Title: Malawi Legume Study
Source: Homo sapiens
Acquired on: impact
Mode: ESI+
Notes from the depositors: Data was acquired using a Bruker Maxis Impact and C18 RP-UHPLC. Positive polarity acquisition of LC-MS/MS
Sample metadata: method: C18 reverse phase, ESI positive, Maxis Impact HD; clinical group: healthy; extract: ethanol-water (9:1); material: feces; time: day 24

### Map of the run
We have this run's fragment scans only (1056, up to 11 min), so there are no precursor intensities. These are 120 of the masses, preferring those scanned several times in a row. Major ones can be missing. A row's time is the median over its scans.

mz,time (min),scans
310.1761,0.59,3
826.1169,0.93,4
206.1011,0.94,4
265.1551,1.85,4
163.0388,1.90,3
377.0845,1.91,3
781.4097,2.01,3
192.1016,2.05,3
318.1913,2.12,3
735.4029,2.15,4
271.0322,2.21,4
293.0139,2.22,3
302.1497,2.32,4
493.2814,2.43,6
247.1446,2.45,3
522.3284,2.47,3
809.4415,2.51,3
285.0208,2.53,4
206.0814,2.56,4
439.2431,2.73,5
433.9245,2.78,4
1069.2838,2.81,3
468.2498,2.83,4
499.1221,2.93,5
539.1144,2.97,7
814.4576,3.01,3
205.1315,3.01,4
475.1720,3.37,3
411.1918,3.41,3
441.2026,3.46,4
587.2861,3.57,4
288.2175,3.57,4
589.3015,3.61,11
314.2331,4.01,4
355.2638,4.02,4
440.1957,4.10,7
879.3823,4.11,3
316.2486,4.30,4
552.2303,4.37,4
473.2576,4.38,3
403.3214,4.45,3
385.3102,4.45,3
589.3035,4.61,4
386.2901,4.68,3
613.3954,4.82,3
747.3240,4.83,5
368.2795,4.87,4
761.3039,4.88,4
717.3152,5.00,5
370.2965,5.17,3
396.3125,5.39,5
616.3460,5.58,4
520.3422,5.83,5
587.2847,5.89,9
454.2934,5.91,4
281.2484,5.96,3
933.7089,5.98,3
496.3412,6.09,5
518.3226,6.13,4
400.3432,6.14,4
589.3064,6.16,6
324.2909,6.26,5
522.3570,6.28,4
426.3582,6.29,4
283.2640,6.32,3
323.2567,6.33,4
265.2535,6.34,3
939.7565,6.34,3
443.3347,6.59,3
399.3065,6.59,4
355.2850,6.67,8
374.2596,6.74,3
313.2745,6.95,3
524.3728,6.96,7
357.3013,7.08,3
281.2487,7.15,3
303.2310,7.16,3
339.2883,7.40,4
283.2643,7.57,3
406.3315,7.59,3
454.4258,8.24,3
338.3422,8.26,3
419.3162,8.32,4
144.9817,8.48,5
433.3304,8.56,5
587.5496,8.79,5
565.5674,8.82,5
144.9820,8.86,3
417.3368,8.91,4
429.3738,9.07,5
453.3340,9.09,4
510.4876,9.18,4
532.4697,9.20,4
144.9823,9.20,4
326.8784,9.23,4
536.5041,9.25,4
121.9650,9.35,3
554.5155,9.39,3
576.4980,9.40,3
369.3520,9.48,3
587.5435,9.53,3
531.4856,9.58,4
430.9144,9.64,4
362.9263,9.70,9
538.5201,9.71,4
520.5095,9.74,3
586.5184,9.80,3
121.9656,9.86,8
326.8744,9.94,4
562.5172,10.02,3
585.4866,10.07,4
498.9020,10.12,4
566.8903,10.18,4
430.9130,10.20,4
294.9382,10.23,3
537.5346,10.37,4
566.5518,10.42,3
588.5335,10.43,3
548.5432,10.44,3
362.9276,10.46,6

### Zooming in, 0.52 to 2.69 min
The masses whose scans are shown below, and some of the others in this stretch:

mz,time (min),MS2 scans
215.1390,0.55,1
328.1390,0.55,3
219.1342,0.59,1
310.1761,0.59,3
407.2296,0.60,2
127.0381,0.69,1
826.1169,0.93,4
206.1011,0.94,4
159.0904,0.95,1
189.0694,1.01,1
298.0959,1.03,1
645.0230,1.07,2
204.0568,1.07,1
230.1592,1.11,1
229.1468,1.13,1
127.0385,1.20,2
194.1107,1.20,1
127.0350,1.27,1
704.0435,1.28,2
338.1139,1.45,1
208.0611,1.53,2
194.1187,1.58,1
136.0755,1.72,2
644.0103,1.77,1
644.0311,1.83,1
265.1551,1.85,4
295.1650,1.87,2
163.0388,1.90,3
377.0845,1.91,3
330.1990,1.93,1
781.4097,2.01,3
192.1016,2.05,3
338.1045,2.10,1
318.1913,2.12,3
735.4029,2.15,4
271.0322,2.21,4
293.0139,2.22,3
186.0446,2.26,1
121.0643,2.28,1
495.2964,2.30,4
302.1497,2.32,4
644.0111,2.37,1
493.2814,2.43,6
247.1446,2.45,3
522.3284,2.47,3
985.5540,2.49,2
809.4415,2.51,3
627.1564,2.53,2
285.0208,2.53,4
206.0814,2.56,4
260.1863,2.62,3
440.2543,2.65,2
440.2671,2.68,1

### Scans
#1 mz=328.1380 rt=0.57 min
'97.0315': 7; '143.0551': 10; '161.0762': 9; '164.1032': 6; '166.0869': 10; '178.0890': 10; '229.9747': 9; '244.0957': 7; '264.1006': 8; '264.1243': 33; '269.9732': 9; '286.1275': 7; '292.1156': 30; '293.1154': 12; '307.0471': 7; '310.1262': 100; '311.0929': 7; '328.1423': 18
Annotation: Tentative composition C15H22NO7+.
Annotated peaks: 328.1423: C15H22NO7+ (precursor); 310.1262: C15H20NO6+; 292.1156: C15H18NO5+; 286.1275: C13H20NO6+; 264.1243: C14H18NO4+; 244.0957: C14H14NO3+; 166.0869: C9H12NO2+

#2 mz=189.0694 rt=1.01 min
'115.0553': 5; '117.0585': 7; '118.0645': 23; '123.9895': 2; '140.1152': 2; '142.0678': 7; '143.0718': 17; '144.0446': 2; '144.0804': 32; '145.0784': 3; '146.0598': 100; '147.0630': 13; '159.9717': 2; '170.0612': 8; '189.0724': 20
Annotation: No confident formula. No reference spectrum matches.

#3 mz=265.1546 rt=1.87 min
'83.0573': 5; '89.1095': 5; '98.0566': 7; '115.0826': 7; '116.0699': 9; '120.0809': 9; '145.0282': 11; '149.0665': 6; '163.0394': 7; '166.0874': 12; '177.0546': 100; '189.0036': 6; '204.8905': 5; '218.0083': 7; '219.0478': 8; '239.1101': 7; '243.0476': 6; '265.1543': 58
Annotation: Likely formula C14H20N2O3 ([M+H]+, ion C14H21N2O3+). Likely class: Cinnamic acids and derivatives.
Chance of each structure for C14H20N2O3 [M+H]+: Feruloylputrescine, COc1cc(C=CC(=O)NCCCCN)ccc1O: 44%; COc1ccc(C=CC(=O)NCCCCN)cc1O: 5%; other: 51%
Annotated peaks: 265.1543: C14H21N2O3+ (precursor); 177.0546: C10H9O3+; 163.0394: C9H7O3+; 145.0282: C9H5O2+; 120.0809: C8H10N+; 116.0699: C5H10NO2+

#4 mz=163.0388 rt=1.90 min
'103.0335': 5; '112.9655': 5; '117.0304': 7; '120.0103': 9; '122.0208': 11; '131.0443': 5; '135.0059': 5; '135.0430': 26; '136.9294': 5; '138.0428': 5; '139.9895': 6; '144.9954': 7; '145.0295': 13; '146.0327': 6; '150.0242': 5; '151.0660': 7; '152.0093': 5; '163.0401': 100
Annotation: Likely formula C9H6O3 ([M+H]+, ion C9H7O3+).

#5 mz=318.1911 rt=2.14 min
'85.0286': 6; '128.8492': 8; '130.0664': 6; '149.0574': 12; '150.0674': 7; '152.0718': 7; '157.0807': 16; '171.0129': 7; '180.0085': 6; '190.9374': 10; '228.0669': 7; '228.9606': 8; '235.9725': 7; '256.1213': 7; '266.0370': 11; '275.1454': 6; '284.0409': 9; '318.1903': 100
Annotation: Ion formula C15H28NO6+; adduct and structure open. A better scan would help confirm this.

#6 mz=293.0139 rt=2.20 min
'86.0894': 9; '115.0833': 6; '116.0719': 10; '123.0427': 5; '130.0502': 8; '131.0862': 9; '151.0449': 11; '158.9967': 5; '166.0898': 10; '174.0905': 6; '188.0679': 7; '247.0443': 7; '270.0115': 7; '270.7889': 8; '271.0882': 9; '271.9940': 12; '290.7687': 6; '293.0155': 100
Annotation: Tentative composition C9H10N4NaO2S2+. A better scan would help confirm this.

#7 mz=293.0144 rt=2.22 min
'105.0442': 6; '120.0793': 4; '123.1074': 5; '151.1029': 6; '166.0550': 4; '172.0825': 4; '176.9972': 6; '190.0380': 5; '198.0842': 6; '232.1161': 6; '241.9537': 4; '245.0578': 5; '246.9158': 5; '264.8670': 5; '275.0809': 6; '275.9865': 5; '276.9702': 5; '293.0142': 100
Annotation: Tentative composition C9H10N4NaO2S2+. A better scan would help confirm this.

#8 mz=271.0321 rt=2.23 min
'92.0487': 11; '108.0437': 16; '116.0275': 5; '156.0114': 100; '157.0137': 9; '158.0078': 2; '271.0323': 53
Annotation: [M+H]+ of sulfamethizole (C9H10N4O2S2); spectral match. c1cc(N)ccc1S(=O)(=O)Nc1nnc(C)s1. Class: Benzenoids / Benzene and substituted derivatives.
Annotated peaks: 271.0323: C9H11N4O2S2+ (precursor); 158.0078: C6H8NS2+; 156.0114: C6H6NO2S+ from *S(=O)(=O)c1ccc(N)cc1; 116.0275: C3H6N3S+; 108.0437: C6H6NO+; 92.0487: C6H6N+ from *c1ccc(N)cc1

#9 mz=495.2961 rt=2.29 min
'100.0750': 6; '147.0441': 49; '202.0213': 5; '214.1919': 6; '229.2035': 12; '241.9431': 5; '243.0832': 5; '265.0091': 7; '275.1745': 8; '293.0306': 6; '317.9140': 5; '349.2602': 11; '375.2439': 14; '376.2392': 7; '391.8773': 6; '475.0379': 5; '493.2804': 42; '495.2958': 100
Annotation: Likely formula C28H38N4O4 ([M+H]+, ion C28H39N4O4+). A better scan would help confirm this.
Chance of each structure for C28H38N4O4 [M+H]+: O=C1CC(c2ccc(O)cc2)NCCCNCCCCN(C(=O)C=Cc2ccc(O)cc2)CCCN1: 23%; other: 77%
Annotated peaks: 495.2958: C28H39N4O4+ (precursor); 376.2392: C24H30N3O+; 375.2439: C25H31N2O+; 349.2602: C19H33N4O2+; 275.1745: C16H23N2O2+; 214.1919: C11H24N3O+; 147.0441: C9H7O2+; 100.0750: C5H10NO+

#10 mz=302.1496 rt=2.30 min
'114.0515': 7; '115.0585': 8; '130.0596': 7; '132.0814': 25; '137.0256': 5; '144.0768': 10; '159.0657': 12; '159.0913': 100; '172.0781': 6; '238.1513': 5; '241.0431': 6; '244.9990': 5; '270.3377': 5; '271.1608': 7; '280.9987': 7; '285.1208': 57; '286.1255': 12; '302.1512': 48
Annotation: [M+H]+ of C16H19N3O3; probably trp-pro, NC(Cc1c[nH]c2ccccc12)C(=O)N1CCCC1C(=O)O or a near isomer. Likely class: Carboxylic acids and derivatives.
Chance of each structure for C16H19N3O3 [M+H]+: trp-pro, NC(Cc1c[nH]c2ccccc12)C(=O)N1CCCC1C(=O)O: 45%; other: 55%
Annotated peaks: 302.1512: C16H20N3O3+ (precursor); 285.1208: C16H17N2O3+; 159.0913: C10H11N2+; 144.0768: C5H10N3O2+; 132.0814: C9H10N+; 130.0596: C4H8N3O2+

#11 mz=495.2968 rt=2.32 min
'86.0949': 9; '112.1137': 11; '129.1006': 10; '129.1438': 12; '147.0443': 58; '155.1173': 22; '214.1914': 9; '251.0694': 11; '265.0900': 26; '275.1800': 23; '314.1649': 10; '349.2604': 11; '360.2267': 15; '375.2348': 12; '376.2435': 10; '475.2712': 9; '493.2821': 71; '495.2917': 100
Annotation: Likely formula C28H38N4O4 ([M+H]+, ion C28H39N4O4+). A better scan would help confirm this.
Annotated peaks: 495.2917: C28H39N4O4+ (precursor); 360.2267: C20H30N3O3+; 275.1800: C21H23+; 251.0694: C16H11O3+; 214.1914: C11H24N3O+; 155.1173: C8H15N2O+; 147.0443: C9H7O2+

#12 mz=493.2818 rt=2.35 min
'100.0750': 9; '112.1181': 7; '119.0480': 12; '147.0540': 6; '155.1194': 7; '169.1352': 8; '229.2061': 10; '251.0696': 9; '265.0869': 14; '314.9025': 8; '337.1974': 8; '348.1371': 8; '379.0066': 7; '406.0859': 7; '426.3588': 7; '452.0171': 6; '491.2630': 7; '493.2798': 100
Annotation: Tentative composition C28H37N4O4+. A better scan would help confirm this.

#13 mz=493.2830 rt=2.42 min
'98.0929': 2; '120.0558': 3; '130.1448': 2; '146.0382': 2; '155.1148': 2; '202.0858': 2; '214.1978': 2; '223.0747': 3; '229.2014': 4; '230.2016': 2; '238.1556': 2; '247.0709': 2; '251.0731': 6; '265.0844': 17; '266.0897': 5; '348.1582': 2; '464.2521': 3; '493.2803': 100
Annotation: [M+H]+ of C28H36N4O4; a weak lead is O=C1C2c3cc(ccc3OC2c2ccc(O)cc2)C2CC(O)=NCCCN1CCCCNCCCN2 or something close to it. A better scan would help confirm this.
Chance of each structure for C28H36N4O4 [M+H]+: O=C1C2c3cc(ccc3OC2c2ccc(O)cc2)C2CC(O)=NCCCN1CCCCNCCCN2: 34%; O=C1CC2NCCCNCCCCN(CCCN1)C(=O)C1c3c(cccc32)OC1c1ccc(O)cc1: 10%; O=C1CC2NCCCNCCCCN(CCCN1)C(=O)C=Cc1ccc(O)c(c1)Oc1ccc2cc1: 5%; other: 51%
Annotated peaks: 493.2803: C28H37N4O4+ (precursor); 464.2521: C27H34N3O4+; 348.1582: C22H22NO3+; 265.0844: C17H13O3+; 247.0709: C12H11N2O4+; 238.1556: C12H20N3O2+; 229.2014: C11H25N4O+; 223.0747: C15H11O2+; 202.0858: C12H12NO2+; 120.0558: C6H6N3+

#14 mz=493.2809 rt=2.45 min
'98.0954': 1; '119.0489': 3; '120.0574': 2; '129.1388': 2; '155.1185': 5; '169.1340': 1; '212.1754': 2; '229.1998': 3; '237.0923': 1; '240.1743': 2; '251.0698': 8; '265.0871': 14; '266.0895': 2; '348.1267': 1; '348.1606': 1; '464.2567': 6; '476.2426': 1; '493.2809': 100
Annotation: Likely formula C28H36N4O4 ([M+H]+, ion C28H37N4O4+).
Chance of each structure for C28H36N4O4 [M+H]+: O=C1C2c3cc(ccc3OC2c2ccc(O)cc2)C2CC(O)=NCCCN1CCCCNCCCN2: 27%; O=C1CC2NCCCNCCCCN(CCCN1)C(=O)C=Cc1ccc(O)c(c1)Oc1ccc2cc1: 15%; O=C1CC2NCCCNCCCCN(CCCN1)C(=O)C1c3c(cccc32)OC1c1ccc(O)cc1: 14%; other: 44%
Annotated peaks: 493.2809: C28H37N4O4+ (precursor); 464.2567: C27H34N3O4+; 348.1606: C22H22NO3+; 265.0871: C17H13O3+; 251.0698: C16H11O3+; 240.1743: C17H22N+; 237.0923: C16H13O2+; 212.1754: C11H22N3O+; 169.1340: C9H17N2O+; 155.1185: C8H15N2O+; 129.1388: C7H17N2+; 119.0489: C8H7O+; 98.0954: C6H12N+

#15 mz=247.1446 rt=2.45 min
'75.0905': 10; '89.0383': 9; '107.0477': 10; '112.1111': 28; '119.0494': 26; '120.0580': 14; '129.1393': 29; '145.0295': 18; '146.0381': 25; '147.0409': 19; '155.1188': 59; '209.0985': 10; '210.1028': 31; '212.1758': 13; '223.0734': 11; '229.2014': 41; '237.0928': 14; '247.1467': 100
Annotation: Fragments with one fitting formula: 155.1188 C8H15N2O+, 112.1111 C7H14N+, 89.0383 C7H5+, 75.0905 C3H11N2+. No confident formula. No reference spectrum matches.

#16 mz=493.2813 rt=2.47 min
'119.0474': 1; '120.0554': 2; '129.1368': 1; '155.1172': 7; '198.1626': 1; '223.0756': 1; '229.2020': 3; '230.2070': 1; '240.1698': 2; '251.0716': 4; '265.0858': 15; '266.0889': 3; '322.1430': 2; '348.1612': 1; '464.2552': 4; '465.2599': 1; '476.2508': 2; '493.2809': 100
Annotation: Likely formula C28H36N4O4 ([M+H]+, ion C28H37N4O4+).
Chance of each structure for C28H36N4O4 [M+H]+: O=C1C2c3cc(ccc3OC2c2ccc(O)cc2)C2CC(O)=NCCCN1CCCCNCCCN2: 27%; O=C1CC2NCCCNCCCCN(CCCN1)C(=O)C=Cc1ccc(O)c(c1)Oc1ccc2cc1: 15%; O=C1CC2NCCCNCCCCN(CCCN1)C(=O)C1c3c(cccc32)OC1c1ccc(O)cc1: 14%; other: 44%
Annotated peaks: 493.2809: C28H37N4O4+ (precursor); 476.2508: C28H34N3O4+; 464.2552: C27H34N3O4+; 322.1430: C20H20NO3+; 265.0858: C17H13O3+; 251.0716: C16H11O3+; 240.1698: C12H22N3O2+; 229.2020: C11H25N4O+; 223.0756: C15H11O2+; 155.1172: C8H15N2O+; 120.0554: C6H6N3+

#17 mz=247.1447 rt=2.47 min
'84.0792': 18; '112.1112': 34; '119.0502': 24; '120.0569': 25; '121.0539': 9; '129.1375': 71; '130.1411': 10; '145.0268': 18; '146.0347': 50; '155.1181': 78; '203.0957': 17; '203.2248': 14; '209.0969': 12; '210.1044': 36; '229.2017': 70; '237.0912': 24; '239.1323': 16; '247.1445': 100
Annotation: Tentative composition C14H19N2O2+. A better scan would help confirm this.

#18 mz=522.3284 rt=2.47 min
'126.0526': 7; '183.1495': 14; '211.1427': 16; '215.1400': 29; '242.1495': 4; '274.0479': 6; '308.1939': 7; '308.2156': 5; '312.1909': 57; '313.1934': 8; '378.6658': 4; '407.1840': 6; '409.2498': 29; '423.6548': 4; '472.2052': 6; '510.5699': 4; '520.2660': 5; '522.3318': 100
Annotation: Likely formula C26H43N5O6 ([M+H]+, ion C26H44N5O6+). Likely class: Polypeptides. A better scan would help confirm this.
Chance of each structure for C26H43N5O6 [M+H]+: CCC(C)C(N)C(=O)N1CCCC1C(=O)N1CCCC1C(=O)N1CCCC1C(=O)NC(C(=O)O)C(C)C (in silico): 8%; CC(C)CC(N)C(=O)N1CCCC1C(=O)N1CCCC1C(=O)N1CCCC1C(=O)NC(C(=O)O)C(C)C (in silico): 7%; other: 85%
Annotated peaks: 522.3318: C26H44N5O6+ (precursor); 409.2498: C25H33N2O3+; 312.1909: C15H26N3O4+; 308.2156: C13H30N3O5+; 242.1495: C11H20N3O3+; 215.1400: C10H19N2O3+; 211.1427: C11H19N2O2+; 183.1495: C10H19N2O+

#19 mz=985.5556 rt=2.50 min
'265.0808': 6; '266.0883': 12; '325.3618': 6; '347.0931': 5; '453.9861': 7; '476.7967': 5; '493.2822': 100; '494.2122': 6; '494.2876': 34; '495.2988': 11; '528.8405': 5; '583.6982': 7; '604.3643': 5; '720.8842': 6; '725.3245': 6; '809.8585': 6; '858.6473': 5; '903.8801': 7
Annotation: Appears at about the same time as scan 13, and together they fit one molecule, C28H36N4O4, as [M+H]+ there and [2M+H]+ here. That would make the ion C56H73N8O8+.

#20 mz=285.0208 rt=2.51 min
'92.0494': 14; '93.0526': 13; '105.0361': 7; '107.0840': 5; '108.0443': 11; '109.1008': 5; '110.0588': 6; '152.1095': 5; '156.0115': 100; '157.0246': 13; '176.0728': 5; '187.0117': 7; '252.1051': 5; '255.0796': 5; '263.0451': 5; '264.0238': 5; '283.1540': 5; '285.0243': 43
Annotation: Tentatively Sulfachloropyridazine, Nc1ccc(S(=O)(=O)Nc2ccc(Cl)nn2)cc1 (C10H9ClN4O2S, [M+H]+). Likely class: Benzene and substituted derivatives.
Chance of each structure for C10H9ClN4O2S [M+H]+: Sulfachloropyridazine, Nc1ccc(S(=O)(=O)Nc2ccc(Cl)nn2)cc1: 56%; Sulfaclozine, Nc1ccc(S(=O)(=O)Nc2cncc(Cl)n2)cc1: 36%; other: 8%
Annotated peaks: 156.0115: C6H6NO2S+; 108.0443: C6H6NO+; 92.0494: C6H6N+

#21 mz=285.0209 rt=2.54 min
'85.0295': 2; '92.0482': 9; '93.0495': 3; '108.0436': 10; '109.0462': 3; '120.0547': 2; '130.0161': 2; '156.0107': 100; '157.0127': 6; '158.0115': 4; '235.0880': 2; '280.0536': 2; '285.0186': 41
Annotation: [M+H]+ of C10H9ClN4O2S, probably Sulfachloropyridazine, Nc1ccc(S(=O)(=O)Nc2ccc(Cl)nn2)cc1. Likely class: Benzene and substituted derivatives.
Chance of each structure for C10H9ClN4O2S [M+H]+: Sulfachloropyridazine, Nc1ccc(S(=O)(=O)Nc2ccc(Cl)nn2)cc1: 88%; Sulfaclozine, Nc1ccc(S(=O)(=O)Nc2cncc(Cl)n2)cc1: 4%; other: 8%
Annotated peaks: 285.0186: C10H10ClN4O2S+ (precursor); 156.0107: C6H6NO2S+ from *S(=O)(=O)c1ccc(N)cc1; 108.0436: C6H6NO+; 92.0482: C6H6N+ from *c1ccc(N)cc1

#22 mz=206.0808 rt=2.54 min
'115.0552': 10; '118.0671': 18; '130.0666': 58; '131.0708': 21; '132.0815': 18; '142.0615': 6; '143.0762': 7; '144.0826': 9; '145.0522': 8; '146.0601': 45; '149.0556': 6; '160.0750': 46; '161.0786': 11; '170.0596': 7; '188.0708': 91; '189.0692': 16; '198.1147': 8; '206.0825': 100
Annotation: [M+H]+ of C11H11NO3, probably Indolelactic acid, O=C(O)C(O)Cc1c[nH]c2ccccc12. Likely class: Indoles and derivatives.
Chance of each structure for C11H11NO3 [M+H]+: Indolelactic acid, O=C(O)C(O)Cc1c[nH]c2ccccc12: 88%; other: 12%
Annotated peaks: 206.0825: C11H12NO3+ (precursor); 188.0708: C11H10NO2+; 170.0596: C11H8NO+; 160.0750: C10H10NO+; 146.0601: C9H8NO+; 132.0815: C9H10N+ from *Cc1c[nH]c2ccccc12; 115.0552: C9H7+

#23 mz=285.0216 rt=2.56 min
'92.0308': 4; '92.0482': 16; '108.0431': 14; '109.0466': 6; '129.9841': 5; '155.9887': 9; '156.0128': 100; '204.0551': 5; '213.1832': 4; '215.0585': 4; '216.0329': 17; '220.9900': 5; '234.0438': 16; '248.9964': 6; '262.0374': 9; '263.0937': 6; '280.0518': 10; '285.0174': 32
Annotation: Ion formula C10H10ClN4O2S+; adduct and structure open.

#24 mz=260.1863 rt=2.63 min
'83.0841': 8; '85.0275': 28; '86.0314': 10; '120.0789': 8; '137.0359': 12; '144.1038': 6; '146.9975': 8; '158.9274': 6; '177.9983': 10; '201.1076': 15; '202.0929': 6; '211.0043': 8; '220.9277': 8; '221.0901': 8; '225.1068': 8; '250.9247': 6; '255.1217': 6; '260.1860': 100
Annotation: Ion formula C13H26NO4+; adduct and structure open.

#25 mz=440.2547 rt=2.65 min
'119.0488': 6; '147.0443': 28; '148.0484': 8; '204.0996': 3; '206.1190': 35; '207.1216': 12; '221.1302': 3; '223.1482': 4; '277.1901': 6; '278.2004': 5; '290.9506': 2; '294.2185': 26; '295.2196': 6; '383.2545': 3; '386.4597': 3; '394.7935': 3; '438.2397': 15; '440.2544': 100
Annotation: Likely formula C25H33N3O4 ([M+H]+, ion C25H34N3O4+). Likely class: Cinnamic acids and derivatives.
Chance of each structure for C25H33N3O4 [M+H]+: NCCCCN(CCCNC(=O)CCc1ccc(O)cc1)C(=O)C=Cc1ccc(O)cc1 (in silico): 13%; O=C(C=Cc1ccc(O)cc1)NCCCCNCCCNC(=O)CCc1ccc(O)cc1 (in silico): 9%; other: 78%
Annotated peaks: 440.2544: C25H34N3O4+ (precursor); 277.1901: C16H25N2O2+; 223.1482: C17H19+; 147.0443: C9H7O2+; 119.0488: C8H7O+

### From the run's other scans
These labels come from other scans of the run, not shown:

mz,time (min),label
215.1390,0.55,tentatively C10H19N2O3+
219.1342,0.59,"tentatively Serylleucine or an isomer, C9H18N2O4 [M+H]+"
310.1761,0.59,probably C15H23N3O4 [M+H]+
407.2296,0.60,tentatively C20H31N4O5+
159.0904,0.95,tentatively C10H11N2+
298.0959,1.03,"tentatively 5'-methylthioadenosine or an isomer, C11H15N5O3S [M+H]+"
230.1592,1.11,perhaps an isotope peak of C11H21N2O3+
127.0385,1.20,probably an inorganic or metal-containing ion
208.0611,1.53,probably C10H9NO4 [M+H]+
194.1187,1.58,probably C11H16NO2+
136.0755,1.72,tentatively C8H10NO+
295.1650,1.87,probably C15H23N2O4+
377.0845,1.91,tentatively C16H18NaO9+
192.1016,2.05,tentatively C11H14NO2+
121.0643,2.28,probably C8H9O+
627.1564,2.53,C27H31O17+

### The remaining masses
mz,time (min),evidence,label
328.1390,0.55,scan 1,tentatively C15H22NO7+
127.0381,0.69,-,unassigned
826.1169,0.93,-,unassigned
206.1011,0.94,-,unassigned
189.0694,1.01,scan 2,unassigned
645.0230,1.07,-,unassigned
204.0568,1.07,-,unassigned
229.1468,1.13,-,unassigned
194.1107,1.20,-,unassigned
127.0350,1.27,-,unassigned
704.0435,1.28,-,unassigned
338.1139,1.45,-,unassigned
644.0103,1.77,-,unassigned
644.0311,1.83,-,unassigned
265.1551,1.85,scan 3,probably C14H20N2O3 [M+H]+
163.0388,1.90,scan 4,probably C9H6O3 [M+H]+
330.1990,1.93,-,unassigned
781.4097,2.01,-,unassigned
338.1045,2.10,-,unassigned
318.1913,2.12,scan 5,probably C15H28NO6+
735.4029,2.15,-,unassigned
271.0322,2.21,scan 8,"putatively sulfamethizole, C9H10N4O2S2 [M+H]+, often an added standard"
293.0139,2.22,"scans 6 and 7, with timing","probably [M+Na]+ of the molecule that gives 271.0322 (putatively sulfamethizole), often an added standard"
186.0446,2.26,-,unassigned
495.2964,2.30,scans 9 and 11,probably C28H38N4O4 [M+H]+
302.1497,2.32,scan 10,"likely trp-pro or an isomer, C16H19N3O3 [M+H]+"
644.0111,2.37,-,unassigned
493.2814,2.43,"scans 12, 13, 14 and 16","tentatively O=C1C2c3cc(ccc3OC2c2ccc(O)cc2)C2CC(O)=NCCCN1CCCCNCCCN2 or an isomer, C28H36N4O4 [M+H]+"
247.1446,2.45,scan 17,tentatively C14H19N2O2+
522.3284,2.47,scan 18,probably C26H43N5O6 [M+H]+
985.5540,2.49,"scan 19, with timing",probably [2M+H]+ of the molecule that gives 493.2814 (C28H36N4O4)
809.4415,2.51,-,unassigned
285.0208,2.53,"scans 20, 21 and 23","likely Sulfachloropyridazine, C10H9ClN4O2S [M+H]+, often an added standard"
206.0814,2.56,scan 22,"likely Indolelactic acid, C11H11NO3 [M+H]+"
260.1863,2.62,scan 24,probably C13H26NO4+
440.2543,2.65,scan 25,probably C25H33N3O4 [M+H]+
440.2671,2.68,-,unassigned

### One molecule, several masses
- At 2.21 min, 2 masses probably come from one molecule, putatively sulfamethizole (C9H10N4O2S2), often an added standard: 271.0322 [M+H]+ and 293.0139 [M+Na]+.
- At 2.43 min, 2 masses probably come from one molecule, tentatively O=C1C2c3cc(ccc3OC2c2ccc(O)cc2)C2CC(O)=NCCCN1CCCCNCCCN2 or an isomer (C28H36N4O4): 493.2814 [M+H]+ and 985.5540 [2M+H]+.